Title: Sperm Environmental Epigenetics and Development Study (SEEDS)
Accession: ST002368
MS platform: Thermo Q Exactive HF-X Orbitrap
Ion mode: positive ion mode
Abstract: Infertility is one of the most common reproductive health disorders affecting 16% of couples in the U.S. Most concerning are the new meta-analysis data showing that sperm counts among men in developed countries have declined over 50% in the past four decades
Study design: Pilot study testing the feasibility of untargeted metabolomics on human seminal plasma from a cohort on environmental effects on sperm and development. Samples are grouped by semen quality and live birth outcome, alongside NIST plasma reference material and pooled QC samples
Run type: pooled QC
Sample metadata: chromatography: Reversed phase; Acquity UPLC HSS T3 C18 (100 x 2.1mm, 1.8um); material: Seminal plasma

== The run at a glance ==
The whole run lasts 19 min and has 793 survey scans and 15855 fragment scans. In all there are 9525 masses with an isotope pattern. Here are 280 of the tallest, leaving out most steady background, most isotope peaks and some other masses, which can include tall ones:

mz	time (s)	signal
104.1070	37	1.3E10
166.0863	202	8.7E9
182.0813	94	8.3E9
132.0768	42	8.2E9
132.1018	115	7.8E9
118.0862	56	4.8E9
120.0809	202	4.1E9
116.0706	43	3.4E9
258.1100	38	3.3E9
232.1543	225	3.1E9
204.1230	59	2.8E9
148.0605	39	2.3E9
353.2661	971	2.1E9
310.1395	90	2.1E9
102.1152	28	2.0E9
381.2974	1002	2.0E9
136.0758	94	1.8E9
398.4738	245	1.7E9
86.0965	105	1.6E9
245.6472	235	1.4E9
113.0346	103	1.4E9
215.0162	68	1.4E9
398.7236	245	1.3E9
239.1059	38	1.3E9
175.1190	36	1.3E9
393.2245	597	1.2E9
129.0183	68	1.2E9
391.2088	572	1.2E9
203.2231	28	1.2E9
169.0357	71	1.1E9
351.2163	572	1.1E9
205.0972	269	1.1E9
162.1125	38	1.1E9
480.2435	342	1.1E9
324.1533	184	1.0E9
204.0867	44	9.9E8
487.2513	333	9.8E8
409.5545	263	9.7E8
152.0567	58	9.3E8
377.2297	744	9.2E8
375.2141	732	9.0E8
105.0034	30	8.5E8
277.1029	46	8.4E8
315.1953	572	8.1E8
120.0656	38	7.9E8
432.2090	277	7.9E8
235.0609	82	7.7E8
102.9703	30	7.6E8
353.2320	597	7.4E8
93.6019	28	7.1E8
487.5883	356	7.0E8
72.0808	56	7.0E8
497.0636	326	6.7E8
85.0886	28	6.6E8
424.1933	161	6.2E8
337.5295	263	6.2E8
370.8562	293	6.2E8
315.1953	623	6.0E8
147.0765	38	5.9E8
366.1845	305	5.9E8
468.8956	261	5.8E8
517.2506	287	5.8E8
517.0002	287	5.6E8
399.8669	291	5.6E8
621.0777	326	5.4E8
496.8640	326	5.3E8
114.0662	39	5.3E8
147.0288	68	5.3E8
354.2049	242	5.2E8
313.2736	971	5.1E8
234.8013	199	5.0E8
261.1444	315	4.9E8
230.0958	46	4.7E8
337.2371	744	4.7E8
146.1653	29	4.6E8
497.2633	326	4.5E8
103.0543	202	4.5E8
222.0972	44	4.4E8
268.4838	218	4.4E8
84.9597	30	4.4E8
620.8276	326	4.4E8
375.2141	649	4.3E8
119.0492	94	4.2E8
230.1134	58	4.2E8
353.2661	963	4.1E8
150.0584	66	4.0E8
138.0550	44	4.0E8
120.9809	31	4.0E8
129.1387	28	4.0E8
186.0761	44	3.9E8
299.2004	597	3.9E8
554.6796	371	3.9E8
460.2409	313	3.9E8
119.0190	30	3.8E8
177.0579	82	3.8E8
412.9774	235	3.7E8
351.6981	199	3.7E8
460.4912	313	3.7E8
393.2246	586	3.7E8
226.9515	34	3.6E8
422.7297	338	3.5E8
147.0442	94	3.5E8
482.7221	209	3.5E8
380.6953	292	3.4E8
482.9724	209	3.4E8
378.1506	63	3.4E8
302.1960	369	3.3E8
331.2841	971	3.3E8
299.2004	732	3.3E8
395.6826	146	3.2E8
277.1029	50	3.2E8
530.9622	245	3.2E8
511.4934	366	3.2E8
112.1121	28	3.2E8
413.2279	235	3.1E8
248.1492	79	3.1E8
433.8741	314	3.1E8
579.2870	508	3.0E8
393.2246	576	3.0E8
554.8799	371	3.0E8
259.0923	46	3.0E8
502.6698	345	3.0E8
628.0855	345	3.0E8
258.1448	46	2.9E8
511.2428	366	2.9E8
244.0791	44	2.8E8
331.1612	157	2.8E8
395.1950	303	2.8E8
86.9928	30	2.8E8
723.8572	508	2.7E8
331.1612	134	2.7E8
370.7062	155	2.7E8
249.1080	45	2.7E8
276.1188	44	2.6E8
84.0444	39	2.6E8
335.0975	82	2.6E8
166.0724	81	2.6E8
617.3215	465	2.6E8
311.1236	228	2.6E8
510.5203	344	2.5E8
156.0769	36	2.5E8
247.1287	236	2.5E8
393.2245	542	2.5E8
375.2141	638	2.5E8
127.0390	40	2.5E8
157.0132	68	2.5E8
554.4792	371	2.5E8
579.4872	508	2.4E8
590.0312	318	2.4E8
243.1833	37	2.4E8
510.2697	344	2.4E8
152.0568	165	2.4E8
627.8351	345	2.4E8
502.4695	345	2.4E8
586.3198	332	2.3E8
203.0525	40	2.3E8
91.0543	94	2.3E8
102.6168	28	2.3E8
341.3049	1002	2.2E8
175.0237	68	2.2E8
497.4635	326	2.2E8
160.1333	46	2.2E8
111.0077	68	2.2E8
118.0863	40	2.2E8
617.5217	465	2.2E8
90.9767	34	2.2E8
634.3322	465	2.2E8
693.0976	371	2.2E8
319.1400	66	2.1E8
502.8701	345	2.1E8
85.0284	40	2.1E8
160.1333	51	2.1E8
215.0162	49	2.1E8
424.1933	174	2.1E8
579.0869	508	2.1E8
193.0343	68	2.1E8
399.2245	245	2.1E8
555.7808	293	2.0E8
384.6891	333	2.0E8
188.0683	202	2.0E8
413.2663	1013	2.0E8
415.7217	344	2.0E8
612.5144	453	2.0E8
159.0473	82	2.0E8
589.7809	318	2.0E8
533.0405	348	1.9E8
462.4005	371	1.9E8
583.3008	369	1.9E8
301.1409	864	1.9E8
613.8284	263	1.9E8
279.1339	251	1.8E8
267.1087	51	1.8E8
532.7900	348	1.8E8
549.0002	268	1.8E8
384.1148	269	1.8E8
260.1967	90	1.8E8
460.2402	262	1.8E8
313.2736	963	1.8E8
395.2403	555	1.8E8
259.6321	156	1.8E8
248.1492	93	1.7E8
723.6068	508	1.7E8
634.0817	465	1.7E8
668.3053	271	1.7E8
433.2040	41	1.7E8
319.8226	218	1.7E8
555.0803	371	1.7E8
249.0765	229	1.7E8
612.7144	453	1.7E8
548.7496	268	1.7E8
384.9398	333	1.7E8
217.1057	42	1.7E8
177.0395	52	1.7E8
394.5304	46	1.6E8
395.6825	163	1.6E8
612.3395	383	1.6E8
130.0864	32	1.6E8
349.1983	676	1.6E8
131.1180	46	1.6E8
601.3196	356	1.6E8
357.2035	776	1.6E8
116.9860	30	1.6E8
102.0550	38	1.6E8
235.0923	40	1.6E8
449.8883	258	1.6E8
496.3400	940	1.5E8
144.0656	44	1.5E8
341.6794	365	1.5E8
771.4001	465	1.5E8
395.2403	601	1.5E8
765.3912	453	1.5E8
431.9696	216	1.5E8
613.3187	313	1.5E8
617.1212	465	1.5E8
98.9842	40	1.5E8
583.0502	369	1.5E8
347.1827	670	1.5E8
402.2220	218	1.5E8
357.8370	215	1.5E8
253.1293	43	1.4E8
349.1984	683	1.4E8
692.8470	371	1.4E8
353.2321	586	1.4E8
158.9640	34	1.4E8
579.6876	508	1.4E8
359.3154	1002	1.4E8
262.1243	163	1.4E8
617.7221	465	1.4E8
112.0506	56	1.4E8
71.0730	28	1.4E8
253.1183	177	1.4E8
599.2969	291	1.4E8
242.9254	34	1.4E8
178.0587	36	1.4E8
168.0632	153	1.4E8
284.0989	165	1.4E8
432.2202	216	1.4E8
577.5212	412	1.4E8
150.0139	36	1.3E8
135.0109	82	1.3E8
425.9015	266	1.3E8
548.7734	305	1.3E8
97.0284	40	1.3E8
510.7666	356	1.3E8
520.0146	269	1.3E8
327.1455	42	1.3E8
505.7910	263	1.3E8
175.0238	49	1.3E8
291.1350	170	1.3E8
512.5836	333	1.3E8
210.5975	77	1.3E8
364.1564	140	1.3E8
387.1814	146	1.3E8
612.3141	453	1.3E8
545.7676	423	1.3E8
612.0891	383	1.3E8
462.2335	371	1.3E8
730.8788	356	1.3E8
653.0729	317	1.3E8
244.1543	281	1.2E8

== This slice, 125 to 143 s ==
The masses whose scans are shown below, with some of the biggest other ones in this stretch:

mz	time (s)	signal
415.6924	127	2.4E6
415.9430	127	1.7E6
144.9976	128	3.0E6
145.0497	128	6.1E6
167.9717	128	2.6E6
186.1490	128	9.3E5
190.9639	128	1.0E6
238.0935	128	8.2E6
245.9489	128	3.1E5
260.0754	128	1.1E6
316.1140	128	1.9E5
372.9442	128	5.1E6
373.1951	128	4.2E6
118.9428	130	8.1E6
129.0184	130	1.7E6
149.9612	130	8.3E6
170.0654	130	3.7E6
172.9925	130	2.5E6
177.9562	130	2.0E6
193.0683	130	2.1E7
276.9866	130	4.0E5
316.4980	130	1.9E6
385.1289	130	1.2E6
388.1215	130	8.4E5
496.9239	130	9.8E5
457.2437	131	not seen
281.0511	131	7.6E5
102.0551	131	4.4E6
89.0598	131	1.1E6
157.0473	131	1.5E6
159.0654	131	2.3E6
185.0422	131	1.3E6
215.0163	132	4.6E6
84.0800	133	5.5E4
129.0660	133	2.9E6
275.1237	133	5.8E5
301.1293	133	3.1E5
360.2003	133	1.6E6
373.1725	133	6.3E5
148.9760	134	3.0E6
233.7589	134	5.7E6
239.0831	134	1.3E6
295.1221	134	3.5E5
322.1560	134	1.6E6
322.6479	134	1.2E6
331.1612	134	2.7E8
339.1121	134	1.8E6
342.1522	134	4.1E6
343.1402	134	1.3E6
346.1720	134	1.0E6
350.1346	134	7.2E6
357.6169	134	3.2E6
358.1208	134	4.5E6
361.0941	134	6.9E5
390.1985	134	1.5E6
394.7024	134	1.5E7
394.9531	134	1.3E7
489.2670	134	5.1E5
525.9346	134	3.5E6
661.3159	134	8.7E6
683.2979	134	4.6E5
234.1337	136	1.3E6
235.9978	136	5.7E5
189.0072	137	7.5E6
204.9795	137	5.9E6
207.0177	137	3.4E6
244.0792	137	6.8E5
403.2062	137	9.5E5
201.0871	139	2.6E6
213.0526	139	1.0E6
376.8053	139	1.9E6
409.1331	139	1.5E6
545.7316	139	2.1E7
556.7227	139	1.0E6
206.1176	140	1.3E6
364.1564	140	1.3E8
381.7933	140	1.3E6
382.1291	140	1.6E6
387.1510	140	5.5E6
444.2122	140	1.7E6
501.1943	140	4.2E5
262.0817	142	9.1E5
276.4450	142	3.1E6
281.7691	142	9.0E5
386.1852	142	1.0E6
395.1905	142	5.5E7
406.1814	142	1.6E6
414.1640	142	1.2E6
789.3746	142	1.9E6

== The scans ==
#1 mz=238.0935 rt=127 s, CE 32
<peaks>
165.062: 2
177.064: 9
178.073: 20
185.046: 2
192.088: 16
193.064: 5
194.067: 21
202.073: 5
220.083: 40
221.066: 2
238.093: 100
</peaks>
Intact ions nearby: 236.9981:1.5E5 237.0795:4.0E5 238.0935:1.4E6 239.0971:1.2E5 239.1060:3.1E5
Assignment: [M+H]+, C9H11N5O3, CC(O)C(O)c1cnc2[nH]c(N)nc(=O)c2n1, Biopterin [level 2].
Peak assignments: 177.064 C7H7N5O+•; 178.073 C7H8N5O+ loss of C2H4O2; 185.046 C9H5N4O+ loss of 2 H2O + NH3; 192.088 C8H10N5O+ loss of CH2O2; 194.067 C7H8N5O2+ loss of C2H4O; 202.073 C9H8N5O+ loss of 2 H2O; 220.083 C9H10N5O2+ loss of H2O; 238.093 C9H12N5O3+ precursor

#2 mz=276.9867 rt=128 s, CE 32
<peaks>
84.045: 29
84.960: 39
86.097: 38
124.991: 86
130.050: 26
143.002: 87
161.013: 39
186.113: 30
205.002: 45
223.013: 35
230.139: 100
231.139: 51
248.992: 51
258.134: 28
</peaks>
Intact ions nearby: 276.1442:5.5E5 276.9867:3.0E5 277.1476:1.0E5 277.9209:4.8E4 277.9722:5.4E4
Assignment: Mass differences fit CO to 248.992. No confident formula. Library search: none.

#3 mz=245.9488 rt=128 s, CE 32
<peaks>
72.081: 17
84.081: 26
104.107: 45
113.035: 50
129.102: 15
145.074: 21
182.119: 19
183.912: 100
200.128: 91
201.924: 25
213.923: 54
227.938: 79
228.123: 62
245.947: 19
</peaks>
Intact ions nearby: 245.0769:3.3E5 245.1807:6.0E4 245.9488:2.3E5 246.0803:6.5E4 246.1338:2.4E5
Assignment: Likely inorganic or metal-containing ion. This scan alone may not settle the call. The spectrum may be mixed.

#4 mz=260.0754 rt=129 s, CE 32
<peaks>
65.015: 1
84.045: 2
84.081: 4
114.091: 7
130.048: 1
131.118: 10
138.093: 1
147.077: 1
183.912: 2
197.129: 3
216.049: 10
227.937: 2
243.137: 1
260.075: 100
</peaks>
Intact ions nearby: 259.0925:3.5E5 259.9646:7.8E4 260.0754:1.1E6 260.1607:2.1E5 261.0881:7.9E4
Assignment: Appears at about the same time as scan 1, and together they fit one molecule, C9H11N5O3, as [M+H]+ there and [M+Na]+ here. So this ion is probably C9H11N5NaO3+.

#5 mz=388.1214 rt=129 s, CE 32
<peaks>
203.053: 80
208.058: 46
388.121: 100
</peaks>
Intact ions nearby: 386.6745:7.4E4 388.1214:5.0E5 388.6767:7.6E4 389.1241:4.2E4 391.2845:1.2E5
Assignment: C14H23NNaO10+; most likely C14H23NO10 as [M+Na]+. No structure assigned. Class: Organooxygen compounds.
Peak assignments: 203.053 C6H12NaO6+; 208.058 C8H11NNaO4+; 388.121 C14H23NNaO10+ precursor

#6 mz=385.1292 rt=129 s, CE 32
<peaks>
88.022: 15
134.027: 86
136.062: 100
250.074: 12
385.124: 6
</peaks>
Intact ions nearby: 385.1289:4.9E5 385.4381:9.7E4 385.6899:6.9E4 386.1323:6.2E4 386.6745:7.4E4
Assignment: Putatively S-adenosylhomocysteine (C14H20N6O5S, [M+H]+): Nc1ncnc2c1ncn2C1OC(CSCCC(N)C(=O)O)C(O)C1O.
Peak assignments: 88.022 C3H6NS+; 134.027 C4H8NO2S+; 136.062 C5H6N5+ protonated adenine; 250.074 C9H16NO5S+

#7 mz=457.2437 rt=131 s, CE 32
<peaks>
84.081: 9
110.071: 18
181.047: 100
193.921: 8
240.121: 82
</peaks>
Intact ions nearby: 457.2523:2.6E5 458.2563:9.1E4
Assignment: Small ions: 110.071 C5H8N3+, 84.081 C5H10N+. Often a marker: 110.071 (histidine immonium); isomers are possible. No confident formula. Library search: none.

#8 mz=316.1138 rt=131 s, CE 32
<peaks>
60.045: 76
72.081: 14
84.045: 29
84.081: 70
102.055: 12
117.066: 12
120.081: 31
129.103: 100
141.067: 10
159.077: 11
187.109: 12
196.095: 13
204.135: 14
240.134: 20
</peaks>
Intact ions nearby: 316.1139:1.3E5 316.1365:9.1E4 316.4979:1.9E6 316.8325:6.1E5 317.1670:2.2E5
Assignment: Small ions: 159.077 C6H11N2O3+, 129.103 C6H13N2O+, 120.081 C8H10N+, 117.066 C4H9N2O2+, 102.055 C4H8NO2+, 84.081 C5H10N+, 84.045 C4H6NO+, 72.081 C4H10N+, 60.045 C2H6NO+. Often a marker: 120.081 (phenylalanine immonium), 84.081 (lysine or pipecolate immonium), 84.045 (glutamate or glutamine fragment); isomers are possible. No confident formula. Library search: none. The spectrum may be mixed.

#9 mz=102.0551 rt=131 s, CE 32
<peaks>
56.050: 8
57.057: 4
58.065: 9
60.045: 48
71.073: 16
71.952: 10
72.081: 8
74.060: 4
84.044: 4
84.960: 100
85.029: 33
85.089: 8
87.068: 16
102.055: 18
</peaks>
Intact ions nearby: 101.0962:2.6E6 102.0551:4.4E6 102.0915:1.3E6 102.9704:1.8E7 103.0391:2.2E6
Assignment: C4H8NO2+; most likely C4H7NO2 as [M+H]+. No structure assigned.

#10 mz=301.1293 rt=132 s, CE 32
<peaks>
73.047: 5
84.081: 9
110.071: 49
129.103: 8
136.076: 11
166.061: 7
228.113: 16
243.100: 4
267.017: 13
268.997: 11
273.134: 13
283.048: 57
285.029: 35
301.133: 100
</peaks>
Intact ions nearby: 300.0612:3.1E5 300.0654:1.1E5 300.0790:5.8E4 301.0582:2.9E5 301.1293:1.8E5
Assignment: Small ions: 166.061 C7H8N3O2+, 136.076 C8H10NO+, 110.071 C5H8N3+, 84.081 C5H10N+. Often a marker: 136.076 (tyrosine immonium), 110.071 (histidine immonium), 84.081 (lysine or pipecolate immonium); isomers are possible. No confident formula. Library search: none. The spectrum may be mixed.

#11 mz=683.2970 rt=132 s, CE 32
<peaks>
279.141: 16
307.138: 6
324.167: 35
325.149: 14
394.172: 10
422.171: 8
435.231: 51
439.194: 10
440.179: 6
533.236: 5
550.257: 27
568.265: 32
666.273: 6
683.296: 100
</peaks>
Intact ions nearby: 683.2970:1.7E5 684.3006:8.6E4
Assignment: C26H44N8NaO12+; most likely C26H44N8O12 as [M+Na]+. No structure assigned.
Peak assignments: 279.141 C8H19N6O5+; 422.171 C23H24N3O5+; 666.273 C26H41N7NaO12+ loss of NH3; 683.296 C26H44N8NaO12+ precursor

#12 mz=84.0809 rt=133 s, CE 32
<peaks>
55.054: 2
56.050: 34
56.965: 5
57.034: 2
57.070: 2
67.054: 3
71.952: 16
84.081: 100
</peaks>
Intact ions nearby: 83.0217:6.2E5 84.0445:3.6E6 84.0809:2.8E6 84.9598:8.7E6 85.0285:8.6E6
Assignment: Composition C5H10N+; not identified further.
Peak assignments: 55.054 C4H7+ loss of CH3N; 56.050 C3H6N+ loss of C2H4; 57.070 C4H9+ loss of HCN; 67.054 C5H7+ loss of NH3; 84.081 C5H10N+ precursor
Structure candidates, most likely first: Prolinol, OCC1CCCN1 as [M+H-H2O]+: 6%; piperidin-3-ol, OC1CCCNC1 as [M+H-H2O]+: 6%; Tetrahydropyridine, C1=CNCCC1 as [M+H]+: 5%; other: 83%

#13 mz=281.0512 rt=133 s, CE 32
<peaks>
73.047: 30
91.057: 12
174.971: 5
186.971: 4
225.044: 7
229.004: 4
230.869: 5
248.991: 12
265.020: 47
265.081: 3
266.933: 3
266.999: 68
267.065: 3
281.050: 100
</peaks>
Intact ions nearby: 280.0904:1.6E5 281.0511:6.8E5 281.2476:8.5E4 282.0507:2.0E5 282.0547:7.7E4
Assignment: Likely siloxane background ion.

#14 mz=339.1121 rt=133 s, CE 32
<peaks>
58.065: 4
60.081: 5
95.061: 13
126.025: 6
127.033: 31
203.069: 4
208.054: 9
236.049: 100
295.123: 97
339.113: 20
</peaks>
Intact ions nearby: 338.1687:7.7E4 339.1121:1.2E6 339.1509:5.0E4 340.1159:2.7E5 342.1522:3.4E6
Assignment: Best ion formula, uncertain: C14H19N4O4S+.
Peak assignments: 58.065 C3H8N+; 60.081 C3H10N+; 95.061 C5H7N2+; 127.033 C5H7N2S+; 208.054 C9H10N3OS+; 236.049 C10H10N3O2S+; 295.123 C13H19N4O2S+ loss of CO2; 339.113 C14H19N4O4S+ precursor

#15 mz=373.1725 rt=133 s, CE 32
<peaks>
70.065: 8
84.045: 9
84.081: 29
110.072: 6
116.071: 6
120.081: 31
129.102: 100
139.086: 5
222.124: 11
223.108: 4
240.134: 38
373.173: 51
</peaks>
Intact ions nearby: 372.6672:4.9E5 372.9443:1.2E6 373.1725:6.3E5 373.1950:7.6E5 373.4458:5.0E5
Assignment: Composition C15H25N4O7+; not identified further.
Peak assignments: 70.065 C4H8N+; 84.045 C4H6NO+; 84.081 C5H10N+; 110.072 C5H8N3+; 116.071 C5H10NO2+; 120.081 C8H10N+; 129.102 C6H13N2O+; 139.086 C7H11N2O+; 222.124 C11H16N3O2+; 223.108 C11H15N2O3+; 240.134 C11H18N3O3+; 373.173 C15H25N4O7+ precursor
Structure candidates, most likely first: Glu-Lys-Asp, NCCCCC(NC(=O)C(N)CCC(=O)O)C(=O)NC(CC(=O)O)C(=O)O as [M+H-H2O]+: 18%; NCCCCC(NC(=O)C1CCC(=O)N1)C(=O)NC(CC(=O)O)C(=O)O as [M+H]+ (in silico): 5%; other: 77%

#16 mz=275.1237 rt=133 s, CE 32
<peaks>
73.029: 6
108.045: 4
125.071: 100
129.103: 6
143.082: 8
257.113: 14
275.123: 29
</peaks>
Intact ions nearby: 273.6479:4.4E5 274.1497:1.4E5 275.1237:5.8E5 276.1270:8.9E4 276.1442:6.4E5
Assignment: C11H19N2O6+; most likely C11H18N2O6 as [M+H]+. No structure assigned.
Peak assignments: 73.029 C3H5O2+; 108.045 C6H6NO+; 125.071 C6H9N2O+; 129.103 C6H13N2O+; 143.082 C6H11N2O2+; 257.113 C11H17N2O5+ loss of H2O; 275.123 C11H19N2O6+ precursor

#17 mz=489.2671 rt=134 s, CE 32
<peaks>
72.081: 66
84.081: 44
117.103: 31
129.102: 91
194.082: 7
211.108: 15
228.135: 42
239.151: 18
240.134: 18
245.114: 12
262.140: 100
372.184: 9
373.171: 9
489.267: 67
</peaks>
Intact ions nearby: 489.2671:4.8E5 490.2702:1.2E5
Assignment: C20H37N6O8+; most likely C20H36N6O8 as [M+H]+. No structure assigned.
Peak assignments: 72.081 C4H10N+; 84.081 C5H10N+; 117.103 C5H13N2O+; 129.102 C6H13N2O+; 194.082 C10H12NO3+; 211.108 C10H15N2O3+; 228.135 C10H18N3O3+; 239.151 C11H19N4O2+; 240.134 C11H18N3O3+; 245.114 C10H17N2O5+; 262.140 C10H20N3O5+; 489.267 C20H37N6O8+ precursor
Structure candidates for C20H36N6O8 [M+H]+, most likely first: CC(C)C(N)C(=O)NC(CCC(N)=O)C(=O)NC(CCCCN)C(=O)NC(CC(=O)O)C(=O)O (in silico): 17%; other: 83%

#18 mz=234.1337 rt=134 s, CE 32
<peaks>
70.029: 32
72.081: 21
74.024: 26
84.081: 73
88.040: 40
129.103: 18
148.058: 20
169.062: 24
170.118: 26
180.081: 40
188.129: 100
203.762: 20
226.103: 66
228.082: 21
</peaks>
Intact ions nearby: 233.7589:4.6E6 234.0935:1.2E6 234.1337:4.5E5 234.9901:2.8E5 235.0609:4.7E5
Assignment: C10H20NO5+; most likely C10H19NO5 as [M+H]+. No structure assigned.
Peak assignments: 70.029 C3H4NO+; 72.081 C4H10N+; 74.024 C2H4NO2+; 84.081 C5H10N+; 88.040 C3H6NO2+; 170.118 C9H16NO2+ loss of CH2O2 + H2O; 188.129 C9H18NO3+ loss of CH2O2

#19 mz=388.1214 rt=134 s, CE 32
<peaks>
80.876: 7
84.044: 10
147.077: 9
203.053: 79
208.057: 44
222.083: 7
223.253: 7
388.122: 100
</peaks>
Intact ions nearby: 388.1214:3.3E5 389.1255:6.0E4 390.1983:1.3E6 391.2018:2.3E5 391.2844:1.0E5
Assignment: Best ion formula, uncertain: C14H23NNaO10+.
Peak assignments: 84.044 C4H6NO+; 147.077 C8H12NaO+; 203.053 C6H12NaO6+; 388.122 C14H23NNaO10+ precursor

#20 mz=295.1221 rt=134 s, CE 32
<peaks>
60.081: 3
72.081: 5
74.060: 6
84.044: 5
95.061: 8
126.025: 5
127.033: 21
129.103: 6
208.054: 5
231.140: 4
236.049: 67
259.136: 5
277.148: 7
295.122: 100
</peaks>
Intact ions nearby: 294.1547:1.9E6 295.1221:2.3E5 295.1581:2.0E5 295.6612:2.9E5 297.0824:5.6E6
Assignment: Appears at about the same time as scan 14, whose fragments include this mass, so it may be a piece formed before the scan. Without that clue: Mass differences fit C3H9N to 236.049. Small ions: 129.103 C6H13N2O+, 95.061 C5H7N2+, 84.044 C4H6NO+, 74.060 C3H8NO+, 72.081 C4H10N+, 60.081 C3H10N+. Tentative formulas, best first: C13H19N4O2S+ 0.29. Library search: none. The spectrum may be mixed.

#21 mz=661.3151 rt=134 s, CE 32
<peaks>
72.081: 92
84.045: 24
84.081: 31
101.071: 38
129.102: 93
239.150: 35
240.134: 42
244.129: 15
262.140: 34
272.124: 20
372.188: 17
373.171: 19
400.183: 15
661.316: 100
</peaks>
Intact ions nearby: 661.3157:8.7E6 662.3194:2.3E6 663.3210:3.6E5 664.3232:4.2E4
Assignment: Appears at about the same time as scan 11, and the two masses fit one molecule, C26H44N8O12, as [M+Na]+ there and [M+H]+ here. That would make the ion C26H45N8O12+.
Peak assignments: 72.081 C4H10N+; 84.045 C4H6NO+; 84.081 C5H10N+; 101.071 C4H9N2O+; 129.102 C6H13N2O+; 239.150 C11H19N4O2+; 240.134 C11H18N3O3+; 244.129 C10H18N3O4+; 262.140 C10H20N3O5+; 272.124 C11H18N3O5+; 400.183 C16H26N5O7+; 661.316 C26H45N8O12+ precursor
Structure candidates for C26H44N8O12 [M+H]+, most likely first: CC(C)C(NC(=O)CNC(=O)C(N)CC(=O)O)C(=O)NC(CCC(N)=O)C(=O)NC(CCCCN)C(=O)NC(CC(=O)O)C(=O)O (in silico): 11%; other: 89%

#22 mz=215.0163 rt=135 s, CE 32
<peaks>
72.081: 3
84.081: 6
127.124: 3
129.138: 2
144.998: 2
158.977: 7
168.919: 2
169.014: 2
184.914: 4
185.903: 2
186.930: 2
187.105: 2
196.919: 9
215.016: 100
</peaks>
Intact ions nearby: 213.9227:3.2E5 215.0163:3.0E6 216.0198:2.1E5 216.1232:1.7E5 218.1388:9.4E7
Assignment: Likely inorganic or metal-containing ion. This scan alone may not settle the call.

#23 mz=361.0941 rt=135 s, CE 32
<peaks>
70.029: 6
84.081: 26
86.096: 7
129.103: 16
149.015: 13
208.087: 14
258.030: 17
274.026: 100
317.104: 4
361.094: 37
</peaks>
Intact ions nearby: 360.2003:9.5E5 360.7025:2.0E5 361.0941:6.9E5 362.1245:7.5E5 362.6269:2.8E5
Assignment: Best ion formula, uncertain: C14H18N4NaO4S+. Another ion of the same compound would help confirm this.
Peak assignments: 70.029 C3H4NO+; 84.081 C5H10N+; 86.096 C5H12N+; 129.103 C6H13N2O+; 149.015 C5H6N2NaS+; 208.087 C13H10N3+; 258.030 C10H9N3NaO2S+; 274.026 C10H9N3NaO3S+ loss of C4H9NO; 317.104 C13H18N4NaO2S+ loss of CO2; 361.094 C14H18N4NaO4S+ precursor

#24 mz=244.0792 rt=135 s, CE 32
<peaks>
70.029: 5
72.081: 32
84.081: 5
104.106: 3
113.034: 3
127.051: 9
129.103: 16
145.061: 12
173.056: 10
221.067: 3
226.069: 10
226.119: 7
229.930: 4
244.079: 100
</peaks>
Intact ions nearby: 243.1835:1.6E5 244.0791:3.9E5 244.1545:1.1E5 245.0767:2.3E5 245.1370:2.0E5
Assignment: Tentatively N-acetylglucosamine, CC(=O)NC1C(O)OC(CO)C(O)C1O or a related isomer (C8H15NO6, [M+Na]+).

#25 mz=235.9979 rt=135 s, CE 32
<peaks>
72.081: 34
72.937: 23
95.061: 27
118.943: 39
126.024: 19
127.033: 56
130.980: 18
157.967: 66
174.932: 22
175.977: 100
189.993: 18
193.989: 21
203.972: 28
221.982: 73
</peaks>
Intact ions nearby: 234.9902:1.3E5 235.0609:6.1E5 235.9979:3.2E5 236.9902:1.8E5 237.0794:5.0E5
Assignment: Likely inorganic or metal-containing ion.

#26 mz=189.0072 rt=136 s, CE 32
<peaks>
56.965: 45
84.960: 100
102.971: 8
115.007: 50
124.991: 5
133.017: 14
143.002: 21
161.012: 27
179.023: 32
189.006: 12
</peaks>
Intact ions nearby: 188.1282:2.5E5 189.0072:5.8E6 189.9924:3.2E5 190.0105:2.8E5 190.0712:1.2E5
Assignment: Reads as calcium adduct ion (CaC5H9O5+).

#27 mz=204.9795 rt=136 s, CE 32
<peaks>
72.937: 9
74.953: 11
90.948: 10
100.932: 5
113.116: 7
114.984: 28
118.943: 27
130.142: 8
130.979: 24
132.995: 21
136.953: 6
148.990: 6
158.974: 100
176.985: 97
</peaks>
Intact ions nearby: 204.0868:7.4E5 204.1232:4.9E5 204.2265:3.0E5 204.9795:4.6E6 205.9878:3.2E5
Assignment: Likely inorganic or metal-containing ion.

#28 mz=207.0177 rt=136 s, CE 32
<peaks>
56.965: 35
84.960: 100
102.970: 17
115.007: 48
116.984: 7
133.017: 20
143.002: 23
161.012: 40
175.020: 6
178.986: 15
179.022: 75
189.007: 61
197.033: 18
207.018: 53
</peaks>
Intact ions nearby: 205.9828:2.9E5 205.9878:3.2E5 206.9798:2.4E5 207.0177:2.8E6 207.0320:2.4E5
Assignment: Reads as calcium adduct ion (CaC5H11O6+).

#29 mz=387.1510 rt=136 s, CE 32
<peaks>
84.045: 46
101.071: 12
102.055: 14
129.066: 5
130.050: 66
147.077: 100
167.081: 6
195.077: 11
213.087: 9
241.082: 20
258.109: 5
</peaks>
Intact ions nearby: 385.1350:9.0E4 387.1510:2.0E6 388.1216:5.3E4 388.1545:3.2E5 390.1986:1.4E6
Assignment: Composition C15H23N4O8+; not identified further.
Peak assignments: 84.045 C4H6NO+; 101.071 C4H9N2O+; 102.055 C4H8NO2+; 129.066 C5H9N2O2+; 130.050 C5H8NO3+; 147.077 C5H11N2O3+; 167.081 C8H11N2O2+; 195.077 C9H11N2O3+; 213.087 C9H13N2O4+; 241.082 C10H13N2O5+; 258.109 C10H16N3O5+
Structure candidates, most likely first: Glu-Glu-Gln, NC(=O)CCC(NC(=O)C(CCC(=O)O)NC(=O)C(N)CCC(=O)O)C(=O)O as [M+H-H2O]+: 20%; NC(=O)CCC(NC(=O)C(CCC(=O)O)NC(=O)C1CCC(=O)N1)C(=O)O as [M+H]+ (in silico): 9%; other: 71%

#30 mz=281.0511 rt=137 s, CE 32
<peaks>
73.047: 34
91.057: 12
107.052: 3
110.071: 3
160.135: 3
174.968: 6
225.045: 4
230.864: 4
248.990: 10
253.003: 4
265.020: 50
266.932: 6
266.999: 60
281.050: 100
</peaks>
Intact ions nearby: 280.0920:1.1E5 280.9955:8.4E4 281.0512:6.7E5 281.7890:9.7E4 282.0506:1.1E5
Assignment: Likely siloxane background ion.

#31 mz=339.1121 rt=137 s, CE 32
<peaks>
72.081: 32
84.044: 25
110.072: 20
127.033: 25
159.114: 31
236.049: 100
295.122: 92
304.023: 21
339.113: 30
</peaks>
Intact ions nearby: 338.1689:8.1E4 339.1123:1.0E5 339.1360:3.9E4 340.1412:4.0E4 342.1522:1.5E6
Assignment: Best ion formula, uncertain: C14H19N4O4S+.
Peak assignments: 72.081 C4H10N+; 84.044 C4H6NO+; 110.072 C5H8N3+; 127.033 C5H7N2S+; 159.114 C7H15N2O2+; 236.049 C10H10N3O2S+; 295.122 C13H19N4O2S+ loss of CO2; 339.113 C14H19N4O4S+ precursor

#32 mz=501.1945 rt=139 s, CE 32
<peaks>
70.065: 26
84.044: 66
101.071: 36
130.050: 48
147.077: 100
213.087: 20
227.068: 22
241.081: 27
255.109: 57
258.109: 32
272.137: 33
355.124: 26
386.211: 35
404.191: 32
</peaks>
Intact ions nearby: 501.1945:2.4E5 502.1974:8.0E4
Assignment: Small ions: 147.077 C5H11N2O3+, 130.050 C5H8NO3+, 101.071 C4H9N2O+, 84.044 C4H6NO+, 70.065 C4H8N+. Often a marker: 84.044 (glutamate or glutamine fragment), 70.065 (proline immonium); isomers are possible. No confident formula. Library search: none.

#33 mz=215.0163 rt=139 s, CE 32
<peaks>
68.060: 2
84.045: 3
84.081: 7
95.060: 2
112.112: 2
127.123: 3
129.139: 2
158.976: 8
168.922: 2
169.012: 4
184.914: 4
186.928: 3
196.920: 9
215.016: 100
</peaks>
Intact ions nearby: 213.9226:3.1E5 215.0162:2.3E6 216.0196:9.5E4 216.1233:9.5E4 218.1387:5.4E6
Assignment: Likely inorganic or metal-containing ion. This scan alone may not settle the call.

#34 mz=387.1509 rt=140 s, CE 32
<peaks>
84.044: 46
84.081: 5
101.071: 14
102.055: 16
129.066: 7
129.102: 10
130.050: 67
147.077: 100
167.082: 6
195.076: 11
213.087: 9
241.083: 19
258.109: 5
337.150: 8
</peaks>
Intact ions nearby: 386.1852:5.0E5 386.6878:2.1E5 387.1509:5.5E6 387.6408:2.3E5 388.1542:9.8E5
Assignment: Composition C15H23N4O8+; not identified further.
Peak assignments: 84.044 C4H6NO+; 84.081 C5H10N+; 101.071 C4H9N2O+; 102.055 C4H8NO2+; 129.066 C5H9N2O2+; 129.102 C6H13N2O+; 130.050 C5H8NO3+; 147.077 C5H11N2O3+; 167.082 C8H11N2O2+; 195.076 C9H11N2O3+; 213.087 C9H13N2O4+; 241.083 C10H13N2O5+; 258.109 C10H16N3O5+
Structure candidates, most likely first: Glu-Glu-Gln, NC(=O)CCC(NC(=O)C(CCC(=O)O)NC(=O)C(N)CCC(=O)O)C(=O)O as [M+H-H2O]+: 20%; NC(=O)CCC(NC(=O)C(CCC(=O)O)NC(=O)C1CCC(=O)N1)C(=O)O as [M+H]+ (in silico): 9%; other: 71%

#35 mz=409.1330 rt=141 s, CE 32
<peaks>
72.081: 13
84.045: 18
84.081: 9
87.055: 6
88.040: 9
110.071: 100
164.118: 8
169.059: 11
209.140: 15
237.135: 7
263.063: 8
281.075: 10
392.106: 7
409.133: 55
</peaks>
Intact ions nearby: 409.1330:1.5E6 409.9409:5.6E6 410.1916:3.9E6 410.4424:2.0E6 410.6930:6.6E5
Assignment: C15H22N4NaO8+; most likely C15H22N4O8 as [M+Na]+. No structure assigned. This scan alone may not settle the call.
Peak assignments: 72.081 C4H10N+; 84.045 C4H6NO+; 84.081 C5H10N+; 87.055 C3H7N2O+; 88.040 C3H6NO2+; 110.071 C5H8N3+; 164.118 C9H14N3+; 169.059 C5H10N2NaO3+; 209.140 C10H17N4O+; 237.135 C11H17N4O2+; 281.075 C10H14N2NaO6+; 392.106 C15H19N3NaO8+ loss of NH3; 409.133 C15H22N4NaO8+ precursor
Structure candidates for C15H22N4O8 [M+Na]+, most likely first: NC(=O)CCC(NC(=O)C(CCC(=O)O)NC(=O)C1CCC(=O)N1)C(=O)O (in silico): 17%; other: 83%

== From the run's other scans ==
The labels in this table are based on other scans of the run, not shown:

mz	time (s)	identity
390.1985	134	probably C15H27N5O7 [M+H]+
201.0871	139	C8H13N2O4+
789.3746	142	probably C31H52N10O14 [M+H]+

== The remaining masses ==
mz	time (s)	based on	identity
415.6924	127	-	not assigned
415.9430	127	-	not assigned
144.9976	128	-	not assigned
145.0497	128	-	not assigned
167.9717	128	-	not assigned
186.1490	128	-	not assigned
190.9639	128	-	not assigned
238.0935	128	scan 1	putatively Biopterin, C9H11N5O3 [M+H]+
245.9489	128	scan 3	probably an inorganic or metal-containing ion
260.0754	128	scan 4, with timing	probably [M+Na]+ of the molecule that gives 238.0935 (putatively Biopterin)
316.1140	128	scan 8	not assigned
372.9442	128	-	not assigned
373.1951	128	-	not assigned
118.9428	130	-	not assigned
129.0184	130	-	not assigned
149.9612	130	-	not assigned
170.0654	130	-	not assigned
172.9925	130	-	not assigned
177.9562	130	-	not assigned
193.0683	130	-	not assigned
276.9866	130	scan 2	not assigned
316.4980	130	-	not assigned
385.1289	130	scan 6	putatively S-adenosylhomocysteine, C14H20N6O5S [M+H]+
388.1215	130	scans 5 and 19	probably C14H23NO10 [M+Na]+
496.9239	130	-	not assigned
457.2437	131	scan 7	not assigned
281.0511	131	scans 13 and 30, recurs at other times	probably a siloxane background ion (perhaps background, or a peak's tail)
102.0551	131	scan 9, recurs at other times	probably C4H7NO2 [M+H]+ (perhaps background, or a peak's tail)
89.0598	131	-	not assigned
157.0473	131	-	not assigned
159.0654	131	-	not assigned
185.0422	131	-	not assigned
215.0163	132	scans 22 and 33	probably an inorganic or metal-containing ion
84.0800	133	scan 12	C5H10N+
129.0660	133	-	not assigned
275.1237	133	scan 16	probably C11H18N2O6 [M+H]+
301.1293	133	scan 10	not assigned
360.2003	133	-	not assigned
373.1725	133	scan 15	C15H25N4O7+
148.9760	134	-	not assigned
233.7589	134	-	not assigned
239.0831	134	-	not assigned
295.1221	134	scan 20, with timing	probably an in-source fragment of the molecule that gives 339.1121 (tentatively C14H19N4O4S+)
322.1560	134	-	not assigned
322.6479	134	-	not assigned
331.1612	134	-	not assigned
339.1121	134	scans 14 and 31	tentatively C14H19N4O4S+
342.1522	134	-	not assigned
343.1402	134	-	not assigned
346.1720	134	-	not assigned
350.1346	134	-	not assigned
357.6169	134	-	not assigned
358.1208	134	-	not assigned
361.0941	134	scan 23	tentatively C14H18N4NaO4S+
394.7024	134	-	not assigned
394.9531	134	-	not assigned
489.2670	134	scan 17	probably C20H36N6O8 [M+H]+
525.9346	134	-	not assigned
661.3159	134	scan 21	probably C26H44N8O12 [M+H]+
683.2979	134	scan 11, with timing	probably [M+Na]+ of the molecule that gives 661.3159 (C26H44N8O12)
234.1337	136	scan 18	probably C10H19NO5 [M+H]+
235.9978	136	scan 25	probably an inorganic or metal-containing ion
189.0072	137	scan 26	probably a calcium adduct ion
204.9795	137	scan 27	probably an inorganic or metal-containing ion
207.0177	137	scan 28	probably a calcium adduct ion
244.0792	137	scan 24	tentatively N-acetylglucosamine or an isomer, C8H15NO6 [M+Na]+
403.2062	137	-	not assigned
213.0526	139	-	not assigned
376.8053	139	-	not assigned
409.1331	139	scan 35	probably C15H22N4O8 [M+Na]+
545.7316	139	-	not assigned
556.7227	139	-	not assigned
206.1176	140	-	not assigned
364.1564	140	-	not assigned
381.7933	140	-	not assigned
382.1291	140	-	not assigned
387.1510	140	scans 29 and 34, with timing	probably [M+H]+ of the molecule that gives 409.1331 (C15H22N4O8)
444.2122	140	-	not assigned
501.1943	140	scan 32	not assigned
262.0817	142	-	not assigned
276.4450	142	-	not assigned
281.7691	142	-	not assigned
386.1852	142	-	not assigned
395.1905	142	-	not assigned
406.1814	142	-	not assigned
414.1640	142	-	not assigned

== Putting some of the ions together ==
- At 128 s, 2 masses probably come from one molecule, putatively Biopterin (C9H11N5O3): 238.0935 [M+H]+ and 260.0754 [M+Na]+.
- At 134 s, 2 masses probably come from one molecule, C26H44N8O12: 661.3159 [M+H]+ and 683.2979 [M+Na]+.
- At 139 s, 2 masses probably come from one molecule, C15H22N4O8: 409.1331 [M+Na]+ and 387.1510 [M+H]+.